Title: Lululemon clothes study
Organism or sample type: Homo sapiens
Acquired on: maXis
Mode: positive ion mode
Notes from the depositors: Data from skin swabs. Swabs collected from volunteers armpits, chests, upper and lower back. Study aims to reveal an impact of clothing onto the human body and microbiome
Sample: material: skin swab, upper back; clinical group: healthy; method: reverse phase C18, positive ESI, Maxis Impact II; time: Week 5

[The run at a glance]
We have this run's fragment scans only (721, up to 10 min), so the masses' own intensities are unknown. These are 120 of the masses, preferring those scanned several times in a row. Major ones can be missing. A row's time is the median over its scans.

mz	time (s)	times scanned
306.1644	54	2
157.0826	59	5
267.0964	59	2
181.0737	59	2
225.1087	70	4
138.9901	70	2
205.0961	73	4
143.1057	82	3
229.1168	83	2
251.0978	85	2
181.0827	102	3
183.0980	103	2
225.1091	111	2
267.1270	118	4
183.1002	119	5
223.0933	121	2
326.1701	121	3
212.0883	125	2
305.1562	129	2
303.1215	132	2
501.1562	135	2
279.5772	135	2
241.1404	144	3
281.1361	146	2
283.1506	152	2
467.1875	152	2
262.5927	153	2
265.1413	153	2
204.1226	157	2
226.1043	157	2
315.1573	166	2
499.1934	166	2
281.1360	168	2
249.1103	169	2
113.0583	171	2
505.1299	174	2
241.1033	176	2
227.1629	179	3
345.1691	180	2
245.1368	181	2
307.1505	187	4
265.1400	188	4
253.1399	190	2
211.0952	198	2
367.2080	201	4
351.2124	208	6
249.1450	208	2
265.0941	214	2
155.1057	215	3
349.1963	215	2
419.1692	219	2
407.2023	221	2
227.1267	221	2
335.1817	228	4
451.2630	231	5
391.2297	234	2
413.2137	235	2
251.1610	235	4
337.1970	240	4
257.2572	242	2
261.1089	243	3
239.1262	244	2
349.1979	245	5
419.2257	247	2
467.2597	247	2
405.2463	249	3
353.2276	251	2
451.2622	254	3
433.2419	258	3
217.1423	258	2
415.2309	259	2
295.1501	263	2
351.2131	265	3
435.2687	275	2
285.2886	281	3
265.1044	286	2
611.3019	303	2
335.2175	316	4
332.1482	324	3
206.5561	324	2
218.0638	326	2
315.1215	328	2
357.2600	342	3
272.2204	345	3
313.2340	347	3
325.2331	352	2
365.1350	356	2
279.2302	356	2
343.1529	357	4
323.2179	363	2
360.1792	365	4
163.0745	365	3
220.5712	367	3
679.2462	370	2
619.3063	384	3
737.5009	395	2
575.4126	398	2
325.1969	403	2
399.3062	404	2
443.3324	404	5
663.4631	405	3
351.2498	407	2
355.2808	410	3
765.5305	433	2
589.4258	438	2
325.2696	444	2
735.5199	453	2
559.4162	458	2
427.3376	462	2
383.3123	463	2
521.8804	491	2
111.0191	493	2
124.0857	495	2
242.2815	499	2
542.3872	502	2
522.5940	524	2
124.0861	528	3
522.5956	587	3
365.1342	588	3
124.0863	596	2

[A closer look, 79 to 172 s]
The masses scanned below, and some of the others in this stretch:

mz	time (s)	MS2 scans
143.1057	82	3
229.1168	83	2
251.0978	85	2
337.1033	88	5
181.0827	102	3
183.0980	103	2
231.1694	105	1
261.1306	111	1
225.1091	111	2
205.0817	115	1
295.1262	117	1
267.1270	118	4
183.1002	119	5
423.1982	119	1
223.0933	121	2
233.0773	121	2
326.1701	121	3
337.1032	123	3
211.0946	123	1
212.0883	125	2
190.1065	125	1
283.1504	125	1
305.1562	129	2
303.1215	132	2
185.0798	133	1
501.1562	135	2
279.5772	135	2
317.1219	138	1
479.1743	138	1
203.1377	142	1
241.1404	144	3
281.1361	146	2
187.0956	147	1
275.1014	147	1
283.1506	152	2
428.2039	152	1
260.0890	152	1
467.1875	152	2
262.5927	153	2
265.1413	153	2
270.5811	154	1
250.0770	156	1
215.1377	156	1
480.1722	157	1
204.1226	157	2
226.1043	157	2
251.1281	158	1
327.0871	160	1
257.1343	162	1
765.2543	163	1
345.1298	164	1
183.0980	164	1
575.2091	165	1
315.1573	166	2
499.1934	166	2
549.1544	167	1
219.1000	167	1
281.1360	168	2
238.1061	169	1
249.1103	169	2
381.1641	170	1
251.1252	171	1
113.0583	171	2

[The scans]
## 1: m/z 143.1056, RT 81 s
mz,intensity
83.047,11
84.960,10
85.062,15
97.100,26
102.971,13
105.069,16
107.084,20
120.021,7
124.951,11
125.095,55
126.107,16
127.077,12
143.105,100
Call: Likely formula C8H14O2 ([M+H]+, ion C8H15O2+). Confidence 0.88.
Structure candidates for C8H14O2 [M+H]+, most likely first: CCCC1CCCC(=O)O1: 0.20; 2-hydroxy-2,5,5-trimethylcyclopentan-1-one, CC1(C)CCC(C)(O)C1=O: 0.04; gamma-Octanolactone, CCCCC1CCC(=O)O1: 0.03; 3,6-Octanedione, CCC(=O)CCC(=O)CC: 0.03; none of these: 0.70
Assigned peaks: 143.105 precursor; 127.077 C7H11O2+ (CH4 lost); 125.095 C8H13O+ (H2O lost); 107.084 C8H11+ (2 H2O lost); 97.100 C7H13+ (CH2O2 lost)

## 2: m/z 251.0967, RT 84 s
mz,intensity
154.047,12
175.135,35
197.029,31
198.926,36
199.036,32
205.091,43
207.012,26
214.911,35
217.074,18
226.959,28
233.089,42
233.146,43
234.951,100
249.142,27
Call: The ion is C10H16N2NaO4+. This ion alone may not settle the call. Much of the strong signal is not assigned to this ion.

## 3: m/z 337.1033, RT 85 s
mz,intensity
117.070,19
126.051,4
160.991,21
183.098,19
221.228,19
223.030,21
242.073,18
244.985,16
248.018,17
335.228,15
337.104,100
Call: The ion is C18H18NaO5+. This ion alone may not settle the call.

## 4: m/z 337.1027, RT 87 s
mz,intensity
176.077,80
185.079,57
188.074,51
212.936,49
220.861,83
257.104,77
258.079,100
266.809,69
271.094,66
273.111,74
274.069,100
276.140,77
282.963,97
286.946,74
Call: The ion is C18H18NaO5+. This ion alone may not settle the call.

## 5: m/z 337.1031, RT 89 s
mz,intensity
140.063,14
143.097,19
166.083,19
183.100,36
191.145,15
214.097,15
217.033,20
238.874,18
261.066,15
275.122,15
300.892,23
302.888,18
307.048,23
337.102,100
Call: The ion is C18H18NaO5+. This ion alone may not settle the call.

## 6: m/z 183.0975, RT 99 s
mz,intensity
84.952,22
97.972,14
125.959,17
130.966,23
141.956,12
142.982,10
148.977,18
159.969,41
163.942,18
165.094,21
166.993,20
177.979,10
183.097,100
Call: Tentative composition C6H11N6O+. A better scan would help confirm this. Much of the strong signal is not assigned to this ion.

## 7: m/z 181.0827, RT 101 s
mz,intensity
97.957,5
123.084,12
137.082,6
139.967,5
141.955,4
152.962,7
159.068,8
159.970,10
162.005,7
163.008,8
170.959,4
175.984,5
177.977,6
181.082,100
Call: The ion is C8H14NaO3+. This ion alone may not settle the call.

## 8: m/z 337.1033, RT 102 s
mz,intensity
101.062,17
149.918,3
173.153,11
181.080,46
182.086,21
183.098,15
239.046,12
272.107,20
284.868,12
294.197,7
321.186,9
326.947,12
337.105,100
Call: Tentative composition C18H18NaO5+. This ion alone may not settle the call.

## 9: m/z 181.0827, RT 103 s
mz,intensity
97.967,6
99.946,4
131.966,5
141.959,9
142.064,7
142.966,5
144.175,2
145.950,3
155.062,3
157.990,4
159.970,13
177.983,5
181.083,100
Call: Likely inorganic or metal-containing ion. A better scan would help confirm this. Confidence 0.75.

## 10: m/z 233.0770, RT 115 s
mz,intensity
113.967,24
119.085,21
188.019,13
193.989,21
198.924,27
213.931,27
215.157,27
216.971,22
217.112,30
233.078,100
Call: Tentative composition C11H14NaO4+. This ion alone may not settle the call. Much of the strong signal is not assigned to this ion.

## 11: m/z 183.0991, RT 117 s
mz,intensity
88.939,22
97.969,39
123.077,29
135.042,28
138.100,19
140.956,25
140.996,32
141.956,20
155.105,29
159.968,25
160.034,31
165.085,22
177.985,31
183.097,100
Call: Neutral losses: CO to 155.105, C2H4O2 to 123.077.

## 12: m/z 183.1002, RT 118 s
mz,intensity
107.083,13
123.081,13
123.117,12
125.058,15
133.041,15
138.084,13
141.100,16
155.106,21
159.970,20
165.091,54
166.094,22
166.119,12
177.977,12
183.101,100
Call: Tentative composition C10H15O3+.

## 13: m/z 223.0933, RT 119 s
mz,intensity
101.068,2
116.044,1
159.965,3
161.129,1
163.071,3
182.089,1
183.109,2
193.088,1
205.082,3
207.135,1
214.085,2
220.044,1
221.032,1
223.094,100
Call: Tentative composition C10H16NaO4+. A better scan would help confirm this.

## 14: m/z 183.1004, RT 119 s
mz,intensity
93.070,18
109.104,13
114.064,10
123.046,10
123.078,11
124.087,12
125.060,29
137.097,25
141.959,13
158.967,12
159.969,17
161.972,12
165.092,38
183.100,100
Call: Tentative composition C10H15O3+.

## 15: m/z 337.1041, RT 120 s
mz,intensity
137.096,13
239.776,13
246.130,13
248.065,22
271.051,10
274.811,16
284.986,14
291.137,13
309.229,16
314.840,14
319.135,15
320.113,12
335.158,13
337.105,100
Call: The ion is C18H18NaO5+. This ion alone may not settle the call.

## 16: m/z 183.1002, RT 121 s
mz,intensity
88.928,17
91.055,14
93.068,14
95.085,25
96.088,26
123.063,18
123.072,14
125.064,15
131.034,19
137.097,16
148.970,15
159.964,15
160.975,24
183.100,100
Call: The ion is C10H15O3+. A better scan would help confirm this. Much of the strong signal is not assigned to this ion.

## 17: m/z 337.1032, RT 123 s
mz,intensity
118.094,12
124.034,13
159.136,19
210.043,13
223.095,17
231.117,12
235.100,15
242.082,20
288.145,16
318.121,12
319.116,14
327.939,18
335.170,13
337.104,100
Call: The ion is C18H18NaO5+. This ion alone may not settle the call.

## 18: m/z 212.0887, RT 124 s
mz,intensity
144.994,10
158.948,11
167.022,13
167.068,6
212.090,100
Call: The ion is C8H15NNaO4+. This ion alone may not settle the call.

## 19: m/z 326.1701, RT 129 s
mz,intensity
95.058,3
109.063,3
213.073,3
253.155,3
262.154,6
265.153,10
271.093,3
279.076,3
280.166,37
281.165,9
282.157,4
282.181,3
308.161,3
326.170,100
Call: Likely formula C15H23N3O5 ([M+H]+, ion C15H24N3O5+). Confidence 0.76. Class: Carboxylic acids and derivatives. A better scan would help confirm this.
Structure candidates for C15H23N3O5 [M+H]+, most likely first: O=C(O)CCCCCCCC(=O)NC(Cc1cnc[nH]1)C(=O)O (in silico): 0.14; none of these: 0.86
Assigned peaks: 326.170 precursor; 308.161 C15H22N3O4+ (H2O lost); 282.181 C14H24N3O3+ (CO2 lost); 280.166 C14H22N3O3+ (CH2O2 lost); 265.153 C14H21N2O3+ (CH3NO2 lost); 262.154 C14H20N3O2+ (CH2O2 + H2O lost); 253.155 C13H21N2O3+ (C2H3NO2 lost); 109.063 C2H9N2O3+

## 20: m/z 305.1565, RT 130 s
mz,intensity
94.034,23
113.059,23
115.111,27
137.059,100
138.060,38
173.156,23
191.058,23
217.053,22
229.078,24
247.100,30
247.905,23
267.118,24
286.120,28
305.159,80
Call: Tentative composition C12H26NaO7+. This ion alone may not settle the call. Much of the strong signal is not assigned to this ion.

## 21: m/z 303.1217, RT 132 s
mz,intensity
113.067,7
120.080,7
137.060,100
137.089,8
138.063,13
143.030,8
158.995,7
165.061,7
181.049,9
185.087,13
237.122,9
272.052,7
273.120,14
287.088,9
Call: Tentative composition C17H19O5+. A better scan would help confirm this. Confidence 0.85.
Structure candidates for C17H18O5 [M+H]+, most likely first: COc1ccc(CCC(=O)c2c(O)cc(C)cc2O)cc1O: 0.11; 1,3-bis(4-hydroxy-3-methoxyphenyl)propan-2-one, COc1cc(CC(=O)Cc2ccc(O)c(OC)c2)ccc1O: 0.10; 1,3-bis(2-hydroxy-5-methoxyphenyl)propan-2-one, COc1ccc(O)c(CC(=O)Cc2cc(OC)ccc2O)c1: 0.05; 1,3-bis(2-hydroxy-4-methoxyphenyl)propan-2-one, COc1ccc(CC(=O)Cc2ccc(OC)cc2O)c(O)c1: 0.03; none of these: 0.71
Assigned peaks: 181.049 C9H9O4+ (C8H10O lost); 137.060 C8H9O2+ (C9H10O3 lost)

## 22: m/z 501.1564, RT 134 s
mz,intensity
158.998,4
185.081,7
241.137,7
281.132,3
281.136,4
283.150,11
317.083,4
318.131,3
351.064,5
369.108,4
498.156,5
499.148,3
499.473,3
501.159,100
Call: [M+Na]+ of C20H30O13; a weak lead is Kelampayoside A, COc1cc(OC2OC(COC3OCC(O)(CO)C3O)C(O)C(O)C2O)cc(OC)c1OC or something close to it. This ion alone may not settle the call. Confidence 0.52.
Assigned peaks: 501.159 precursor; 317.083 C11H18NaO9+ (C9H12O4 lost); 283.150 C13H24NaO5+

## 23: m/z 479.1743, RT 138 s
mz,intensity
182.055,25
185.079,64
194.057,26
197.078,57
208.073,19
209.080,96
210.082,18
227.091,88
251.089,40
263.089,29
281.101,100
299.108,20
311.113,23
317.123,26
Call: Appears at about the same time as scan 22, and the two masses fit one molecule, C20H30O13, as [M+Na]+ there and [M+H]+ here. Likely Kelampayoside A, COc1cc(OC2OC(COC3OCC(O)(CO)C3O)C(O)C(O)C2O)cc(OC)c1OC or a close isomer (C20H30O13, [M+H]+). Confidence 0.84. Class: Organooxygen compounds.
Structure candidates for C20H30O13 [M+H]+, most likely first: Kelampayoside A, COc1cc(OC2OC(COC3OCC(O)(CO)C3O)C(O)C(O)C2O)cc(OC)c1OC: 0.23; COc1cc(OC2OC(COC3OCC(O)C(O)C3O)C(O)C(O)C2O)cc(OC)c1OC: 0.03; none of these: 0.74
Assigned peaks: 317.123 C14H21O8+ (C6H10O5 lost); 311.113 C15H19O7+ (C5H12O6 lost); 281.101 C14H17O6+ (C6H14O7 lost); 263.089 C14H15O5+; 251.089 C13H15O5+; 227.091 C11H15O5+; 209.080 C11H13O4+

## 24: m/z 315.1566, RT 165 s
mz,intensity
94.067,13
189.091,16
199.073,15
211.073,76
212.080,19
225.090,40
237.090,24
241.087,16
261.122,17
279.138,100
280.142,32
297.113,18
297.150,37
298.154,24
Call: Tentative composition C19H23O4+. Confidence 0.50.
Structure candidates for C19H22O4 [M+H]+, most likely first: Oc1ccc2cc1-c1cc(ccc1O)CCC(O)CC(O)CC2: 0.14; none of these: 0.86
Assigned peaks: 297.150 C19H21O3+ (H2O lost); 279.138 C19H19O2+ (2 H2O lost); 241.087 C15H13O3+ (C4H10O lost); 237.090 C16H13O2+; 225.090 C15H13O2+ (C4H10O2 lost); 211.073 C14H11O2+ (C5H12O2 lost); 189.091 C12H13O2+ (C7H10O2 lost)

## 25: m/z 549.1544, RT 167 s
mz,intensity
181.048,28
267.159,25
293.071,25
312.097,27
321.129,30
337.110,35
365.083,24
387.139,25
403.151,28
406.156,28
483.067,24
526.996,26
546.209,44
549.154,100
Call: Tentative composition C24H30NaO13+. This ion alone may not settle the call. Confidence 0.72.
Assigned peaks: 549.154 precursor; 387.139 C19H24NaO7+ (C5H6O6 lost); 321.129 C15H22NaO6+; 293.071 C7H17O12+

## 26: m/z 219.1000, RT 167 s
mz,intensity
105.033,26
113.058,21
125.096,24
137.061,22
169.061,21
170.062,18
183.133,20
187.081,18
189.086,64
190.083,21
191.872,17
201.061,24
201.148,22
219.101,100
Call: The ion is C13H15O3+. A better scan would help confirm this.

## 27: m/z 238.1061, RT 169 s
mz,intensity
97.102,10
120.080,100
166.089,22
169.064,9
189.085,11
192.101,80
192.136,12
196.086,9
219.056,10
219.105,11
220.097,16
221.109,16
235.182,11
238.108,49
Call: Likely N-lactoyl-phenylalanine, CC(O)C(=O)NC(Cc1ccccc1)C(=O)O or a close isomer (C12H15NO4, [M+H]+). Confidence 0.75. Class: Carboxylic acids and derivatives.
Structure candidates for C12H15NO4 [M+H]+, most likely first: N-lactoyl-phenylalanine, CC(O)C(=O)NC(Cc1ccccc1)C(=O)O: 0.43; 2-[(2-methoxyacetyl)amino]-3-phenylpropanoic acid, COCC(=O)NC(Cc1ccccc1)C(=O)O: 0.04; none of these: 0.53
Assigned peaks: 238.108 precursor; 220.097 C12H14NO3+ (H2O lost); 192.101 C11H14NO2+ (CH2O2 lost); 120.080 C8H10N+ (C4H6O4 lost); 97.102 C7H13+ (C5H3NO4 lost)

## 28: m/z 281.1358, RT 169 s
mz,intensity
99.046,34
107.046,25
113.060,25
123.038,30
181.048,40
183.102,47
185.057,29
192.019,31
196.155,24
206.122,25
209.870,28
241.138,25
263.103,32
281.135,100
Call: Tentative composition C15H21O5+. A better scan would help confirm this. Much of the strong signal is not assigned to this ion.

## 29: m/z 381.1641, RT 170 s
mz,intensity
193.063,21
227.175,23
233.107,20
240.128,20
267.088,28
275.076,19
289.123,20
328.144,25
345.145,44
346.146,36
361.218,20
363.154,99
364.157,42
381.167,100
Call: Neutral losses: H2O to 363.154, 2 H2O to 345.145.

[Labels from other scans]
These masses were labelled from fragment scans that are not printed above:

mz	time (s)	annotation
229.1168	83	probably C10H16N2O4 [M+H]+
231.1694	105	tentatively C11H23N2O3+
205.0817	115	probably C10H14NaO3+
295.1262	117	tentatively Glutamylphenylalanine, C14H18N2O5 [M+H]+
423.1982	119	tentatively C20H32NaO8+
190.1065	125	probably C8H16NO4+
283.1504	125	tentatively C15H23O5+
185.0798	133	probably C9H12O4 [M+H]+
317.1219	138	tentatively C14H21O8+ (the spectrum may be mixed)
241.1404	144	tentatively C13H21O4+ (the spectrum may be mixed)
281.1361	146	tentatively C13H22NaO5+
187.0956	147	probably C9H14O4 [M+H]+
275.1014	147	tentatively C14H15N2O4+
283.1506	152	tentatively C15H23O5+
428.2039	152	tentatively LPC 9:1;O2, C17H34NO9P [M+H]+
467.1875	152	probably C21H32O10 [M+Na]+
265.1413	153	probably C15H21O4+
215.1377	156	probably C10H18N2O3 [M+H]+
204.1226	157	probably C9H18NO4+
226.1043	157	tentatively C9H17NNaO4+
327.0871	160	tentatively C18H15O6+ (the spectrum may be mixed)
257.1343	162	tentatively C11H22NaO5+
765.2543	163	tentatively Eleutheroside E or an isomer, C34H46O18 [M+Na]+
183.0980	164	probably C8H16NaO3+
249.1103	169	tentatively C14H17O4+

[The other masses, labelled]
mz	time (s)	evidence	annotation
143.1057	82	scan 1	probably C8H14O2 [M+H]+
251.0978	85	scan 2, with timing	probably [M+Na]+ of the molecule that gives 229.1168 (C10H16N2O4)
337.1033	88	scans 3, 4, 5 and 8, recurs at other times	probably C18H18NaO5+ (perhaps background, or a peak's tail)
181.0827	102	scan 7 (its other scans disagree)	probably C8H14NaO3+
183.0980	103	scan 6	tentatively C6H11N6O+ (the spectrum may be mixed)
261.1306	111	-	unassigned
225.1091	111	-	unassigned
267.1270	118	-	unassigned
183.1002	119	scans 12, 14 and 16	tentatively C10H15O3+
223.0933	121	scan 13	tentatively C10H16NaO4+
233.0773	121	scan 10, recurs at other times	tentatively C11H14NaO4+ (the spectrum may be mixed) (perhaps background, or a peak's tail)
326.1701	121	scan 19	probably C15H23N3O5 [M+H]+
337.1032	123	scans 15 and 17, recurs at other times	probably C18H18NaO5+ (perhaps background, or a peak's tail)
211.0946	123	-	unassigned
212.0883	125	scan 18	probably C8H15NNaO4+
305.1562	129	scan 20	tentatively C12H26NaO7+ (the spectrum may be mixed)
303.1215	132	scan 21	tentatively C17H19O5+
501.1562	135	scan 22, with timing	probably [M+Na]+ of the molecule that gives 479.1743 (likely Kelampayoside A or an isomer)
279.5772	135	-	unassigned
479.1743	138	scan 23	likely Kelampayoside A or an isomer, C20H30O13 [M+H]+
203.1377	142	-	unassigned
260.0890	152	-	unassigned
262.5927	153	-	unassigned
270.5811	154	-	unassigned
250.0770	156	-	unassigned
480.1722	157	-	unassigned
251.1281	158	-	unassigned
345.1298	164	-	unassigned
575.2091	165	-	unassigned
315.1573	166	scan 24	tentatively C19H23O4+
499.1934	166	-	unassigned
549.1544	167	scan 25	tentatively C24H30NaO13+
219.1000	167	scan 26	probably C13H15O3+
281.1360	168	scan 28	tentatively C15H21O5+ (the spectrum may be mixed)
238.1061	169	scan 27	likely N-lactoyl-phenylalanine or an isomer, C12H15NO4 [M+H]+
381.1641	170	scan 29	unassigned
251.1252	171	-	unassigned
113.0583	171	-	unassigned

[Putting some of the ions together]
- At 83 s, 2 masses probably come from one molecule, C10H16N2O4: 229.1168 [M+H]+ and 251.0978 [M+Na]+.
- At 138 s, 2 masses probably come from one molecule, likely Kelampayoside A or an isomer (C20H30O13): 479.1743 [M+H]+ and 501.1562 [M+Na]+.